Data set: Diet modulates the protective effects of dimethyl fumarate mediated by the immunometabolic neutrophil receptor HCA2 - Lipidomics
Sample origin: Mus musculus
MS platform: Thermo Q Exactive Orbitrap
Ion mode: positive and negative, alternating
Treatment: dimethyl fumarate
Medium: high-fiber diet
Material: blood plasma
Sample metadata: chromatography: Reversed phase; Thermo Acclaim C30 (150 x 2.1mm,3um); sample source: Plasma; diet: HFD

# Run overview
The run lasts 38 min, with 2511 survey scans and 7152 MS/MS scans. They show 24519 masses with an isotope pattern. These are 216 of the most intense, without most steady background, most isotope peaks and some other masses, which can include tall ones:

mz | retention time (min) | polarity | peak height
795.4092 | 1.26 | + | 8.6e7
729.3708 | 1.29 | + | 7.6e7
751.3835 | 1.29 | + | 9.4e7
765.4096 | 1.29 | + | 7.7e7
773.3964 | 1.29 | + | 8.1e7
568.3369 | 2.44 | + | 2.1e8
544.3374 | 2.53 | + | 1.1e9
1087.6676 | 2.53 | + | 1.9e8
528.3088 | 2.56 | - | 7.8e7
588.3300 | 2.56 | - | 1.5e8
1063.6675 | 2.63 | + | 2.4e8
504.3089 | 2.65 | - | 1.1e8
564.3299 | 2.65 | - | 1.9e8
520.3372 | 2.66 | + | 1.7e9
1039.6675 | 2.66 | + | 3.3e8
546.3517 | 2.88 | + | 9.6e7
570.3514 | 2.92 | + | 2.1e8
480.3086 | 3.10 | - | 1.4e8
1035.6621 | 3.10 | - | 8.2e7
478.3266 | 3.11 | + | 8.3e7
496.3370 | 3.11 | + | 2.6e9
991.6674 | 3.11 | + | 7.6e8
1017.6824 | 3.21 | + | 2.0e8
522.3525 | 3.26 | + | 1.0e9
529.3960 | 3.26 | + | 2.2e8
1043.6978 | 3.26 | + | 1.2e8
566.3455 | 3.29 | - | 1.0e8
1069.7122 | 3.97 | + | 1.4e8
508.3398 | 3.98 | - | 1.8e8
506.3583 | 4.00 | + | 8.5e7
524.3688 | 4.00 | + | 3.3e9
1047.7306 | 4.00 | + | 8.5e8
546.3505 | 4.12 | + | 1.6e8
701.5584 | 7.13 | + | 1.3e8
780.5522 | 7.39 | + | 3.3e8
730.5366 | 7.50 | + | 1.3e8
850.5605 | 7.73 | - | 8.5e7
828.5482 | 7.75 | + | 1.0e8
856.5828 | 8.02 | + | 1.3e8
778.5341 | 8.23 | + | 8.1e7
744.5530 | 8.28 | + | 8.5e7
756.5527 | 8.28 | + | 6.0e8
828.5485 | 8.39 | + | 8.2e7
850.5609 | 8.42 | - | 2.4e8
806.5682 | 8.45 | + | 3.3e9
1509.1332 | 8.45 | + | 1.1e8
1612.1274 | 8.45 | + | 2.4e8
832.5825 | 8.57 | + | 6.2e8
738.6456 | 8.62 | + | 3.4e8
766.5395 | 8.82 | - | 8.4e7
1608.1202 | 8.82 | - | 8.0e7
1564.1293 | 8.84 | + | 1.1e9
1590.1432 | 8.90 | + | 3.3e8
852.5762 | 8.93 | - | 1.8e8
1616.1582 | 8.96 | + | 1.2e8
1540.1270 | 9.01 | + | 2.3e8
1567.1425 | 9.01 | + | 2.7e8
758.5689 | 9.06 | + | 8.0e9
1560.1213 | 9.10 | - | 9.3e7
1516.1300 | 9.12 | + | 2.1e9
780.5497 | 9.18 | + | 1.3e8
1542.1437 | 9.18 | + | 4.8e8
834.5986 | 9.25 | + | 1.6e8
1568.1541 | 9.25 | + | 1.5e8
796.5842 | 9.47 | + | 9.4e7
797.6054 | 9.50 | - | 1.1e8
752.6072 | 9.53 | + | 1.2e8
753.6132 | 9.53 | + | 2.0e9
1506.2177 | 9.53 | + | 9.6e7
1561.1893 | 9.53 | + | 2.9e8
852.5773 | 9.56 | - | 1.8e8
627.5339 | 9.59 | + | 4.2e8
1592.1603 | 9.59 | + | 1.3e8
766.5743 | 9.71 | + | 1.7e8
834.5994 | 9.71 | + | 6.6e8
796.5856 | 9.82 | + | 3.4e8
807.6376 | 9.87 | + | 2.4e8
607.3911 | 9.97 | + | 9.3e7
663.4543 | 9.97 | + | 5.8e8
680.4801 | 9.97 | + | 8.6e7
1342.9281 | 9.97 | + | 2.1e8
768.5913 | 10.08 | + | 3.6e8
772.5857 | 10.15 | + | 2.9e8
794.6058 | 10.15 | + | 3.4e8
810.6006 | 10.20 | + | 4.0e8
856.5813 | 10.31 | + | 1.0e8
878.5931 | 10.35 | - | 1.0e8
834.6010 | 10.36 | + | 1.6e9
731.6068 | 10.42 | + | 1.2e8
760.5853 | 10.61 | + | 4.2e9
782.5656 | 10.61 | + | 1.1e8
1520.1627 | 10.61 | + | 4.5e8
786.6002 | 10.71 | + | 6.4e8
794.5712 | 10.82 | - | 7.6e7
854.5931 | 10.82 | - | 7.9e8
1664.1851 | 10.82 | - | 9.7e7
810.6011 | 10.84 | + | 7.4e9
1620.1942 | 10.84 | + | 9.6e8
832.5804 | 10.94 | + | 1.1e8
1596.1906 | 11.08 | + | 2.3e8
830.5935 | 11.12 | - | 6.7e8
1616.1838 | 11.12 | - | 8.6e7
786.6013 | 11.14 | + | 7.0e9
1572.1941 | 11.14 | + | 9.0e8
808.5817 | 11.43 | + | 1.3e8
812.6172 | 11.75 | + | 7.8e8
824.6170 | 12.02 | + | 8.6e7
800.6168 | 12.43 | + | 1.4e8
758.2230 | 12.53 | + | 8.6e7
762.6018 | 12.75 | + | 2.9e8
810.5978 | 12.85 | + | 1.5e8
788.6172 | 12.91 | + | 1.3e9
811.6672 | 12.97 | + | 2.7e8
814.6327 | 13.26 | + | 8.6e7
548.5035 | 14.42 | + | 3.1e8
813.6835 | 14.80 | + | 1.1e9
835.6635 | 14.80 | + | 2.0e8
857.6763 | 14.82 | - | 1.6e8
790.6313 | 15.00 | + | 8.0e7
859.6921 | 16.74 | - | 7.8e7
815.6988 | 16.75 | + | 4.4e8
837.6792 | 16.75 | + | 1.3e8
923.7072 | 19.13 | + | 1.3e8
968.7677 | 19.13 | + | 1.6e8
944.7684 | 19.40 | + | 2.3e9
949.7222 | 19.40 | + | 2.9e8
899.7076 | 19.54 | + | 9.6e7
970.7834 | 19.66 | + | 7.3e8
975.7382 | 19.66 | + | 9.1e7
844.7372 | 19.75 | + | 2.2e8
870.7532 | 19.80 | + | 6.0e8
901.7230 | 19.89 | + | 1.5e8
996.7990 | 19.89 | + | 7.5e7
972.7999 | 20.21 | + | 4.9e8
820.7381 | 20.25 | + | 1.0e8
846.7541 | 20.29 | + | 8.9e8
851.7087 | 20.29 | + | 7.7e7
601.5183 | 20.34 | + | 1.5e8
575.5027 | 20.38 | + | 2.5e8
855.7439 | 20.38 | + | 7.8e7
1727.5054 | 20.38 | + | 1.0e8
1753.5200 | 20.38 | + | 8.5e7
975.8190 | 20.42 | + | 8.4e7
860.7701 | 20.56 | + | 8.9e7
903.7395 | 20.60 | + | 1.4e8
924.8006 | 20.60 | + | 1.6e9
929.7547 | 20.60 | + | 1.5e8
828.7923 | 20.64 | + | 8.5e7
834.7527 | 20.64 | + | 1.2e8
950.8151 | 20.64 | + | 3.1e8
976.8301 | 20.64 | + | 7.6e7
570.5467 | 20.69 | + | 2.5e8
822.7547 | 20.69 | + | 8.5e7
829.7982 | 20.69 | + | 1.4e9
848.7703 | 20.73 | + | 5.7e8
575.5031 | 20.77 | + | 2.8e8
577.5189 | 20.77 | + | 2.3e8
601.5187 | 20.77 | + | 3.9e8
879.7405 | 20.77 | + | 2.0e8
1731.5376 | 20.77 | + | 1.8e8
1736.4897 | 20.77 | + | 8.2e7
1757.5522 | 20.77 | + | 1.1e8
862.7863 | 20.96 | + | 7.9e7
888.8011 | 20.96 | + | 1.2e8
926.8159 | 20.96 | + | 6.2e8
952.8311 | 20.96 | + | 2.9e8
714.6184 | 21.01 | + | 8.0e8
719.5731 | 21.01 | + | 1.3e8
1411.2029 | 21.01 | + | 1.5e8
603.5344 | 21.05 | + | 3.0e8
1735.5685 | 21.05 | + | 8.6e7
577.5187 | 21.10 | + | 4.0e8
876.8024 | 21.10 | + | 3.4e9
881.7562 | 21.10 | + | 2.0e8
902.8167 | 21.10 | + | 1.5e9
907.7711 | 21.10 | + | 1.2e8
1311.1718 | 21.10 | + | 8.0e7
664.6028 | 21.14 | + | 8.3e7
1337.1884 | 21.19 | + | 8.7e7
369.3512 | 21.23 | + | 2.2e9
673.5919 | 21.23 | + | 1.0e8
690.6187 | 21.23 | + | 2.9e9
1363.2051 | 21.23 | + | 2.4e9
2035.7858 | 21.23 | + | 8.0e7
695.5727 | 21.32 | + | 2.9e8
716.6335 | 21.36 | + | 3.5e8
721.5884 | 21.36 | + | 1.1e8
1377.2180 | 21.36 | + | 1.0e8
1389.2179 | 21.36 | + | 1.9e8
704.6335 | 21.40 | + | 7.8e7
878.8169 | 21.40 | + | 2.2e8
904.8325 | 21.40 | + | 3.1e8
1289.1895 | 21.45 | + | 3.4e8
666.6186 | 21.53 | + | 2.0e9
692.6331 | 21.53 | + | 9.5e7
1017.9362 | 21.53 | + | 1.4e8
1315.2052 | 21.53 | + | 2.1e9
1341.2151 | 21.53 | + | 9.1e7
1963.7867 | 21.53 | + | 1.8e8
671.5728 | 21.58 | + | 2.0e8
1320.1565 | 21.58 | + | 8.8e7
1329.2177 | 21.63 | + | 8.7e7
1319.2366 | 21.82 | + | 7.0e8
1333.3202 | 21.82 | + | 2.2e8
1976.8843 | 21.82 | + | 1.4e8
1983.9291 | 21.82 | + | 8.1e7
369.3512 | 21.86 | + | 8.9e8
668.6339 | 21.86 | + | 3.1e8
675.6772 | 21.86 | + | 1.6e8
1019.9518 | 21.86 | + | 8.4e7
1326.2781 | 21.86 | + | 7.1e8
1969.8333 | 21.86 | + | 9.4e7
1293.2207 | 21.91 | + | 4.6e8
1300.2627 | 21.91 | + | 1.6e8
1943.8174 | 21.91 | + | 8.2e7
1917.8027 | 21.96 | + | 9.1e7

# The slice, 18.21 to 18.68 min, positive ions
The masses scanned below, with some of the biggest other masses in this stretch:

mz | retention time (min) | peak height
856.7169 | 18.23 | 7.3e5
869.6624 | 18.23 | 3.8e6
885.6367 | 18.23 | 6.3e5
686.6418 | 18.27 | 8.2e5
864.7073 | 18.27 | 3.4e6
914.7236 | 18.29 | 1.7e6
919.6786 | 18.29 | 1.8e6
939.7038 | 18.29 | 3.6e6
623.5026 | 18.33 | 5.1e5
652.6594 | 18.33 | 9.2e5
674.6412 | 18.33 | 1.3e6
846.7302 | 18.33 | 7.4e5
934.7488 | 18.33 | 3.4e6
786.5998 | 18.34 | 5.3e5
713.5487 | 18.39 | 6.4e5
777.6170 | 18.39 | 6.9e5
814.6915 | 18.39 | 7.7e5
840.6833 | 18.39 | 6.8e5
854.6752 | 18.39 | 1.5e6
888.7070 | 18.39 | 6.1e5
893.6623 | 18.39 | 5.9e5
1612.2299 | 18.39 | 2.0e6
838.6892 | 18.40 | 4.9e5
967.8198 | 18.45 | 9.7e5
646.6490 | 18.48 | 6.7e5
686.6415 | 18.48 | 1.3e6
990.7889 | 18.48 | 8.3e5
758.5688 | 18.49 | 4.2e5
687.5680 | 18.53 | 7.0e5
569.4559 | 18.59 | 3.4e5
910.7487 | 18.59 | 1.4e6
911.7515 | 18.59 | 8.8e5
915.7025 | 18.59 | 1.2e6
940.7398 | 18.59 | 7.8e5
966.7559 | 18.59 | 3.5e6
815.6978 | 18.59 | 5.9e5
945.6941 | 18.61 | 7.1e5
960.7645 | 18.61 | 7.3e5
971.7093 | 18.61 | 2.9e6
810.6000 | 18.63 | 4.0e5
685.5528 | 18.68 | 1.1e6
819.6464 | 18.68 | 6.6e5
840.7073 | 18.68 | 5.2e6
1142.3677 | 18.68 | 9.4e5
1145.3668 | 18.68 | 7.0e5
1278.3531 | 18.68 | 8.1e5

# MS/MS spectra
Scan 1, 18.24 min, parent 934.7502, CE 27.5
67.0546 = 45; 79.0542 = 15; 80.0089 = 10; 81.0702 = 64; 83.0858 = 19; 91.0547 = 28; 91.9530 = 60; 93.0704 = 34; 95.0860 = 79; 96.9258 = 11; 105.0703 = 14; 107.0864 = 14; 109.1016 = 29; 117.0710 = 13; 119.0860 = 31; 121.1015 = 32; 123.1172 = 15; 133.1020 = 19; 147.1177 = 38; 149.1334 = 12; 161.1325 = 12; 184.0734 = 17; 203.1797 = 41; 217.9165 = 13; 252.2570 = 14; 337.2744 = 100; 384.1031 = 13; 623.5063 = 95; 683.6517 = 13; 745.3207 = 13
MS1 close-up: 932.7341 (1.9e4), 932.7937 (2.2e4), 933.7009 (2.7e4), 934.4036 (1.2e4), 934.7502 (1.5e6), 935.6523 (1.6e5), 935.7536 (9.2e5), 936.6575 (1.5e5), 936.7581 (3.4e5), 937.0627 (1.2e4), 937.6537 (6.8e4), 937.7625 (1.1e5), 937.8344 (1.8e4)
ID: By mass alone: 149.1334 C11H17+, 147.1177 C11H15+, 133.1020 C10H13+, 123.1172 C9H15+, 121.1015 C9H13+, 119.0860 C9H11+, 117.0710 C9H9+, 109.1016 C8H13+, 107.0864 C8H11+, 105.0703 C8H9+, 95.0860 C7H11+, 93.0704 C7H9+, 91.0547 C7H7+, 83.0858 C6H11+, 81.0702 C6H9+, 79.0542 C6H7+, 67.0546 C5H7+. Often a marker: 91.0547 (benzyl or tropylium); isomers are possible.

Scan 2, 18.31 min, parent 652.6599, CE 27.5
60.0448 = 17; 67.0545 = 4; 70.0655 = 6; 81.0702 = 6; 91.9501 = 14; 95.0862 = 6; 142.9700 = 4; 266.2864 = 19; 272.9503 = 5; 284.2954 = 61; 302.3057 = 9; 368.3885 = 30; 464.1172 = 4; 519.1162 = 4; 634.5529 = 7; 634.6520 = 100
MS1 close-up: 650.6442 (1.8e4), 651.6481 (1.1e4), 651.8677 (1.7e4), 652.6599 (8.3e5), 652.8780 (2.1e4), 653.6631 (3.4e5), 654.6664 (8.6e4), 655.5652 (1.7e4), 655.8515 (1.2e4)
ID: Ion C42H86NO3+, likely [M+H]+ of C42H85NO3; structure open. Likely class: Sphingolipids.
Assigned peaks:
m/z 60.0448 C2H6NO+
m/z 70.0655 C4H8N+
m/z 81.0702 C6H9+
m/z 95.0862 C7H11+
m/z 266.2864 C18H36N+
m/z 284.2954 C18H38NO+
m/z 302.3057 C18H40NO2+
m/z 368.3885 C24H50NO+
m/z 634.6520 C42H84NO2+

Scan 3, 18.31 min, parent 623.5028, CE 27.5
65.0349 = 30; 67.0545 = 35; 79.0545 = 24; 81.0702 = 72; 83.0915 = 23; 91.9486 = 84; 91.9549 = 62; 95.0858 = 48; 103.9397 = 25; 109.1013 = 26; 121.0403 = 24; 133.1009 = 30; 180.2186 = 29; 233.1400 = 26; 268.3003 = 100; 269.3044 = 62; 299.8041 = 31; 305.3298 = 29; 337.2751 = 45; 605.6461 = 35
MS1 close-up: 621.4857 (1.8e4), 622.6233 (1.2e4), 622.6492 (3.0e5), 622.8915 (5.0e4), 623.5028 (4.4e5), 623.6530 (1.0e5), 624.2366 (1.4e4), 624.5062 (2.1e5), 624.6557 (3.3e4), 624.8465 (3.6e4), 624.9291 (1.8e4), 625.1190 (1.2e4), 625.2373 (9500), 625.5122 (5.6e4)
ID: Tentative composition C39H68NaO4+. This ion alone may not settle the call. Much of the strong signal is not assigned to this ion.

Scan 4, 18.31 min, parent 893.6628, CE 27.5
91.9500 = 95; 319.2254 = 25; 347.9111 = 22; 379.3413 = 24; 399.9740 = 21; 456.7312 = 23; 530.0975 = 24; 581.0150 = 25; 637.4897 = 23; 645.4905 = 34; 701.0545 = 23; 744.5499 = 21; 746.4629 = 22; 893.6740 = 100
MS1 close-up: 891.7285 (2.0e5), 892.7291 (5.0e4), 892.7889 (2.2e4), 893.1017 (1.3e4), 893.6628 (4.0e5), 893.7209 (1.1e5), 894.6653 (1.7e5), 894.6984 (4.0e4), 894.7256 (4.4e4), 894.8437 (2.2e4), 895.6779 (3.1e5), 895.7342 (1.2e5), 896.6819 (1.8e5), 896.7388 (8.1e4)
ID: Tentative composition C57H90NaO6+. This ion alone may not settle the call. Much of the strong signal is not assigned to this ion.

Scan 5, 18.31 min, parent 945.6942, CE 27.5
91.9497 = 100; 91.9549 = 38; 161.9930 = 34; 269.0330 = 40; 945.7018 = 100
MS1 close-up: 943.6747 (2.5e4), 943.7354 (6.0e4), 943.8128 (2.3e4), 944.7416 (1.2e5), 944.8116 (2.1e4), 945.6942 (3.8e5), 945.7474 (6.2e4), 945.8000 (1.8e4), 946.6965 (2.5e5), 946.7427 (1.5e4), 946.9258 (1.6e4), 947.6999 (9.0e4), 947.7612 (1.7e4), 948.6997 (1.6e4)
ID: The ion is C61H94NaO6+. This ion alone may not settle the call. Much of the strong signal is not assigned to this ion.

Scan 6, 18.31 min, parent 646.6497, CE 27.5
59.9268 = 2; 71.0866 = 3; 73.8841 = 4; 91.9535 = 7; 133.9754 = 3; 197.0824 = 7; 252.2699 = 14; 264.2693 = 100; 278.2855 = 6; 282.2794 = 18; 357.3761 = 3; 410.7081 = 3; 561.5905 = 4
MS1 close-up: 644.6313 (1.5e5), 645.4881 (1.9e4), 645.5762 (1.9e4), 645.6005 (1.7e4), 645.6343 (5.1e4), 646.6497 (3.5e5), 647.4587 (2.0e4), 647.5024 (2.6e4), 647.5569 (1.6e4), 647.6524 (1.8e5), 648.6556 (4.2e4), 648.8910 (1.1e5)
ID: Fragments are those of a ceramide. Mass fits Cer 18:1;O2/25:0, C43H85NO3, as [M+H-H2O]+. Double-bond positions are not determined.
Assigned peaks:
m/z 252.2699 C17H34N+
m/z 264.2693 C18H34N+
m/z 278.2855 C19H36N+
m/z 282.2794 C18H36NO+

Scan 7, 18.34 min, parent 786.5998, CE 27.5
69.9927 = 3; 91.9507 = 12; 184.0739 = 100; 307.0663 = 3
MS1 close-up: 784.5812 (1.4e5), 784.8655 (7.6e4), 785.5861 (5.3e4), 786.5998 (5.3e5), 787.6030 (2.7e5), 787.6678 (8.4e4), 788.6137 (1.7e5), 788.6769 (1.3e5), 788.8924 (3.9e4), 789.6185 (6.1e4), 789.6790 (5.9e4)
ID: Tentative composition C44H85NO8P+. Likely class: Glycerophospholipids.
Assigned peaks:
m/z 184.0739 C5H15NO4P+

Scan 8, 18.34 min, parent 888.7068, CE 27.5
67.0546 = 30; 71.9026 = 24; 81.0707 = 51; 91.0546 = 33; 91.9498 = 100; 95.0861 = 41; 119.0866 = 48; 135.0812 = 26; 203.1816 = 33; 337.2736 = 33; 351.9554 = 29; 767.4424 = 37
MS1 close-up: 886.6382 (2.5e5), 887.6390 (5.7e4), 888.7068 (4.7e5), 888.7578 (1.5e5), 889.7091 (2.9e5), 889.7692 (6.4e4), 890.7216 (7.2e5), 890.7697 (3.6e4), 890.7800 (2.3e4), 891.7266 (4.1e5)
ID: Tentative composition C57H94NO6+. Likely class: Glycerolipids.
Assigned peaks:
m/z 67.0546 C5H7+
m/z 81.0707 C6H9+
m/z 91.0546 C7H7+
m/z 95.0861 C7H11+
m/z 119.0866 C9H11+
m/z 135.0812 C9H11O+
m/z 203.1816 C15H23+
m/z 337.2736 C21H37O3+

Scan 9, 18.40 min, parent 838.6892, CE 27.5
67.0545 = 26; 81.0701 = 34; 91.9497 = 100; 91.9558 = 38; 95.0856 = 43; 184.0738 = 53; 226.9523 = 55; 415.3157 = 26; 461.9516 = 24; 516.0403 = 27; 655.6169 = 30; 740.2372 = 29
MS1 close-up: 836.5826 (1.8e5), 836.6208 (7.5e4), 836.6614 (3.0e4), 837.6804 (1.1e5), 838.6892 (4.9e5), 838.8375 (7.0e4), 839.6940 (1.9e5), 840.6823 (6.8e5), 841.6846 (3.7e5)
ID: By mass alone: 95.0856 C7H11+, 81.0701 C6H9+, 67.0545 C5H7+.

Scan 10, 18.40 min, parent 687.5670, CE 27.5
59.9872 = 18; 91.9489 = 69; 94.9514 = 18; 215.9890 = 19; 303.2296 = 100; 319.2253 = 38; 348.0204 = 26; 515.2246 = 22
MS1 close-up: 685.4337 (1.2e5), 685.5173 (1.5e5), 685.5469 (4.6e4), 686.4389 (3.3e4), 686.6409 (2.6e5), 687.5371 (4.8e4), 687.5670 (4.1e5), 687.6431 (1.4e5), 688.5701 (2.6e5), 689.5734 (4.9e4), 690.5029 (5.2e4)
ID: Tentative composition C45H76NaO3+. A better scan would help confirm this.

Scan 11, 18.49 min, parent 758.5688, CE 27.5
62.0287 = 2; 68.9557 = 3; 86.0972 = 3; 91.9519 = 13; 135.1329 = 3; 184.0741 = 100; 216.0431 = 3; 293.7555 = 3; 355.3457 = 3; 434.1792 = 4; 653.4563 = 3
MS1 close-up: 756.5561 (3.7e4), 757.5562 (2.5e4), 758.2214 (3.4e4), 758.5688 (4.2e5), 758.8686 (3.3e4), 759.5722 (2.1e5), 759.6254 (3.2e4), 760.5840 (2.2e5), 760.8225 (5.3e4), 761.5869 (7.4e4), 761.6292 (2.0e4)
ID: Level 3: PC 34:2 | C42H80NO8P | [M+H]+. Sum composition; the individual chains are not resolved.
Assigned peaks:
m/z 184.0741 C5H15NO4P+

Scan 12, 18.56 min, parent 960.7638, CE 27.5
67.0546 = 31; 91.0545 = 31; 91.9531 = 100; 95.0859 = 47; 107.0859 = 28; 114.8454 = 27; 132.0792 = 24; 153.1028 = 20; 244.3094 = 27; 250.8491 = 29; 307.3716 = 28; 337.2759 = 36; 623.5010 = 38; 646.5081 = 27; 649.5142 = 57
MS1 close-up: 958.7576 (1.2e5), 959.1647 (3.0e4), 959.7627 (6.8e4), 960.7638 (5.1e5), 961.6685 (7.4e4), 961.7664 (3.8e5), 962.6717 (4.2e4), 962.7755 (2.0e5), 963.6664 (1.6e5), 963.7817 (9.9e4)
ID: Tentative composition C59H103NNaO7+. This ion alone may not settle the call.
Assigned peaks:
m/z 67.0546 C5H7+
m/z 91.0545 C7H7+
m/z 95.0859 C7H11+
m/z 107.0859 C8H11+
m/z 132.0792 C7H11NNa+
m/z 337.2759 C21H37O3+
m/z 649.5142 C41H70NaO4+

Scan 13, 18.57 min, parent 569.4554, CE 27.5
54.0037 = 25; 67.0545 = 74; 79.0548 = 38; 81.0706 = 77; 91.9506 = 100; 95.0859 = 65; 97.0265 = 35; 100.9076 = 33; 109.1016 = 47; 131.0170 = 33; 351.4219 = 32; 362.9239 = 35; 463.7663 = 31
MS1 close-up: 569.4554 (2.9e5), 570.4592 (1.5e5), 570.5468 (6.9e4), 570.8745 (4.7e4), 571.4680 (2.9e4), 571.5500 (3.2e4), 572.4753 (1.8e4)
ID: Tentative composition C35H62NaO4+. This ion alone may not settle the call.
Assigned peaks:
m/z 67.0545 C5H7+
m/z 79.0548 C6H7+
m/z 81.0706 C6H9+
m/z 95.0859 C7H11+
m/z 97.0265 C3H6NaO2+
m/z 109.1016 C8H13+

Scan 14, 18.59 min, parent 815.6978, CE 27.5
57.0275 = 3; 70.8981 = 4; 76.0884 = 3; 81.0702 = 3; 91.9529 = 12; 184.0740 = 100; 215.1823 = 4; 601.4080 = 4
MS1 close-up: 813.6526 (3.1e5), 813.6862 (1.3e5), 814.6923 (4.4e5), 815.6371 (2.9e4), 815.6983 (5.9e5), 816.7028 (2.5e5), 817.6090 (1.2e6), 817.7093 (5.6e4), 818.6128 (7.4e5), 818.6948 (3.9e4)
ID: Lipid: SM 42:1;O2 (C47H95N2O6P, [M+H]+).
Assigned peaks:
m/z 184.0740 C5H15NO4P+

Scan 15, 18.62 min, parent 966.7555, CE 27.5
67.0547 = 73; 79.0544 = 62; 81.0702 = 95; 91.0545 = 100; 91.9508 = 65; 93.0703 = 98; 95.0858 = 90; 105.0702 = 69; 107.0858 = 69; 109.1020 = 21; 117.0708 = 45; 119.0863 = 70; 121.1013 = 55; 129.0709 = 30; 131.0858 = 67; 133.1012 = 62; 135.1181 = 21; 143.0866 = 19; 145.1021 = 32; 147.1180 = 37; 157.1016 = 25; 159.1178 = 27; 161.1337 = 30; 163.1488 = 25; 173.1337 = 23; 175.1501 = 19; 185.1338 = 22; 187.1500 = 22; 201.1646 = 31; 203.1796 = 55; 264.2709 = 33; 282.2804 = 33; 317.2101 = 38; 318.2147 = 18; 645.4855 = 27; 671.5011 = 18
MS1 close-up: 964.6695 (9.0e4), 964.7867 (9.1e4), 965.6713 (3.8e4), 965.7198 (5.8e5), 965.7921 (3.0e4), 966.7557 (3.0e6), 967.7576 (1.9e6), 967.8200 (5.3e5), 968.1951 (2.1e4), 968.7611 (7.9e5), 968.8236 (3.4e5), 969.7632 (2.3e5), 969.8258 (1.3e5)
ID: The ion is C63H100NO6+. Likely class: Glycerolipids.
Assigned peaks:
m/z 67.0547 C5H7+
m/z 79.0544 C6H7+
m/z 81.0702 C6H9+
m/z 91.0545 C7H7+
m/z 93.0703 C7H9+
m/z 95.0858 C7H11+
m/z 105.0702 C8H9+
m/z 107.0858 C8H11+
m/z 109.1020 C8H13+
m/z 117.0708 C9H9+
m/z 119.0863 C9H11+
m/z 121.1013 C9H13+
m/z 129.0709 C10H9+
m/z 131.0858 C10H11+
m/z 133.1012 C10H13+
m/z 135.1181 C10H15+
m/z 143.0866 C11H11+
m/z 145.1021 C11H13+
m/z 147.1180 C11H15+
m/z 157.1016 C12H13+
m/z 159.1178 C12H15+
m/z 161.1337 C12H17+
m/z 163.1488 C12H19+
m/z 173.1337 C13H17+
m/z 175.1501 C13H19+
m/z 185.1338 C14H17+
m/z 187.1500 C14H19+
m/z 201.1646 C15H21+
m/z 203.1796 C15H23+
m/z 264.2709 C18H34N+
m/z 282.2804 C18H36NO+
m/z 317.2101 C20H29O3+
m/z 645.4855 C43H65O4+
m/z 671.5011 C45H67O4+

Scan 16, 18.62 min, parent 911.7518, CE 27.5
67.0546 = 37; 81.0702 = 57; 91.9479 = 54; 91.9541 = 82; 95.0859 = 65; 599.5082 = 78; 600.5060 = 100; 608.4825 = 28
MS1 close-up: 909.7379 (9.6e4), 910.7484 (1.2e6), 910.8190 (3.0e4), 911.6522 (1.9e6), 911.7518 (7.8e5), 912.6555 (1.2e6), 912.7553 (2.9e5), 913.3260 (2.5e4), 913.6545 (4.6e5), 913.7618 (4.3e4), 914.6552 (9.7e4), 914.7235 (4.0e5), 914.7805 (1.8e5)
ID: Tentative composition C57H100NO7+. The selected precursor is its M+1 isotope peak. The spectrum may be mixed.

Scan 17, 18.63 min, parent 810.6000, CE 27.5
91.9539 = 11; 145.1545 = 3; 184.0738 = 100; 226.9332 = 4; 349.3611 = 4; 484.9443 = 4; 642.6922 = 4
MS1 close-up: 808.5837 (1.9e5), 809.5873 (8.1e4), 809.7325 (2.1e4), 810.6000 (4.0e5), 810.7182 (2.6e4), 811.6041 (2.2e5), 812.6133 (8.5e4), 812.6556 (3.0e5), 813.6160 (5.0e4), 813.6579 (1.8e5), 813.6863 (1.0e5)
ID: Lipid: PC 38:4 (C46H84NO8P, [M+H]+).
Assigned peaks:
m/z 184.0738 C5H15NO4P+

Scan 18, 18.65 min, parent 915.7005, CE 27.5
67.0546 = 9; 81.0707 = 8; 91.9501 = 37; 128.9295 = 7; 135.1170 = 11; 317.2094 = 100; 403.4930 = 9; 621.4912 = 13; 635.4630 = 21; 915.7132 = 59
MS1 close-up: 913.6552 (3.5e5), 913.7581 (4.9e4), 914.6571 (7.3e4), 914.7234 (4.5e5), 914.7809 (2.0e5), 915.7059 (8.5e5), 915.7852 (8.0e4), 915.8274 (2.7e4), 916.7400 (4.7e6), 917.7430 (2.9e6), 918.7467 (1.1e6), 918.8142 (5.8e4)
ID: Tentative composition C57H96NaO7+.
Assigned peaks:
m/z 67.0546 C5H7+
m/z 81.0707 C6H9+
m/z 135.1170 C10H15+
m/z 317.2094 C18H30NaO3+
m/z 635.4630 C39H64NaO5+
m/z 915.7132 C57H96NaO7+ precursor

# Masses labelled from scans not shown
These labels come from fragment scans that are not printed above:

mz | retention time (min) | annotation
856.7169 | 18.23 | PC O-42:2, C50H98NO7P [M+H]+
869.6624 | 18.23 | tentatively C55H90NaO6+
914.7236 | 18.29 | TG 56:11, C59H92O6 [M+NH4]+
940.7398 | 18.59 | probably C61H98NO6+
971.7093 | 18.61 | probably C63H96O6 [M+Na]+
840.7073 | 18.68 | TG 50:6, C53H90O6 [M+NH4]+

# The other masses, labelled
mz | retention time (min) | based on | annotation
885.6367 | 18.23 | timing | probably [M+K]+ of the molecule that gives 869.6624 (tentatively C55H90O6)
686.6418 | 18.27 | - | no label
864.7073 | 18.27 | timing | probably [M+NH4]+ of the molecule that gives 869.6624 (tentatively C55H90O6)
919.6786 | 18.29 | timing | probably [M+Na]+ of the molecule that gives 914.7236 (TG 56:11)
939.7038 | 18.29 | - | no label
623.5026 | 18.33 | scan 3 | tentatively C39H68NaO4+ (the spectrum may be mixed)
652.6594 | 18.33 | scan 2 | probably C42H85NO3 [M+H]+
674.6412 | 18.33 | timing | probably [M+Na]+ of the molecule that gives 652.6594 (C42H85NO3)
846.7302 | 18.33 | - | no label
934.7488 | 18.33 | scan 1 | no label
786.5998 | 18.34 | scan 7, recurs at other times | tentatively C44H85NO8P+ (perhaps background, or a peak's tail)
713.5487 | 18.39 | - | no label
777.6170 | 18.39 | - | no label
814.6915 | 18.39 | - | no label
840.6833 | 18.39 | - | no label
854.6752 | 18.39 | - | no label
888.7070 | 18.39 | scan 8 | tentatively C57H94NO6+
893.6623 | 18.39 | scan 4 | tentatively C57H90NaO6+ (the spectrum may be mixed)
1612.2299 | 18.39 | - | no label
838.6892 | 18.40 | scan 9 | no label
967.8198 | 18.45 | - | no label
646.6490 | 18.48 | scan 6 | Cer 18:1;O2/25:0, C43H85NO3 [M+H-H2O]+
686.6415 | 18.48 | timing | probably [M+Na]+ of the molecule that gives 646.6490 (Cer 18:1;O2/25:0)
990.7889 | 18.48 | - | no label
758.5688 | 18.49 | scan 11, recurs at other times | PC 34:2, C42H80NO8P [M+H]+ (perhaps background, or a peak's tail)
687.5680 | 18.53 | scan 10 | tentatively C45H76NaO3+
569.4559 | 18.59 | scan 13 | tentatively C35H62NaO4+
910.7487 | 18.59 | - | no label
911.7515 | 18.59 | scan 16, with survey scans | probably an isotope peak of 910.7487
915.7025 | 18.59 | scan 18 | tentatively C57H96NaO7+
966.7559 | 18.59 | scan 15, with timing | probably [M+NH4]+ of the molecule that gives 971.7093 (C63H96O6)
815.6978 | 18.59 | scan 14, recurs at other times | SM 42:1;O2, C47H95N2O6P [M+H]+ (perhaps background, or a peak's tail)
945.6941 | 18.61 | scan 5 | probably C61H94NaO6+ (the spectrum may be mixed)
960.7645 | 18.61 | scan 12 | tentatively C59H103NNaO7+
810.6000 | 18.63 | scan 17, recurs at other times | PC 38:4, C46H84NO8P [M+H]+ (perhaps background, or a peak's tail)
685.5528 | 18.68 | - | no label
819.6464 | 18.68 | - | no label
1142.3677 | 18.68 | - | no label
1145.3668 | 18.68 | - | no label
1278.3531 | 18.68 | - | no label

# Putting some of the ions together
- At 18.23 min, 3 masses probably come from one molecule, C55H90O6: 869.6624 [M+Na]+, 864.7073 [M+NH4]+ and 885.6367 [M+K]+.
- At 18.29 min, 2 masses probably come from one molecule, TG 56:11 (C59H92O6): 914.7236 [M+NH4]+ and 919.6786 [M+Na]+.
- At 18.33 min, 2 masses probably come from one molecule, C42H85NO3: 652.6594 [M+H]+ and 674.6412 [M+Na]+.
- At 18.48 min, 2 masses probably come from one molecule, Cer 18:1;O2/25:0 (C43H85NO3): 646.6490 [M+H-H2O]+ and 686.6415 [M+Na]+.
- At 18.61 min, 2 masses probably come from one molecule, C63H96O6: 971.7093 [M+Na]+ and 966.7559 [M+NH4]+.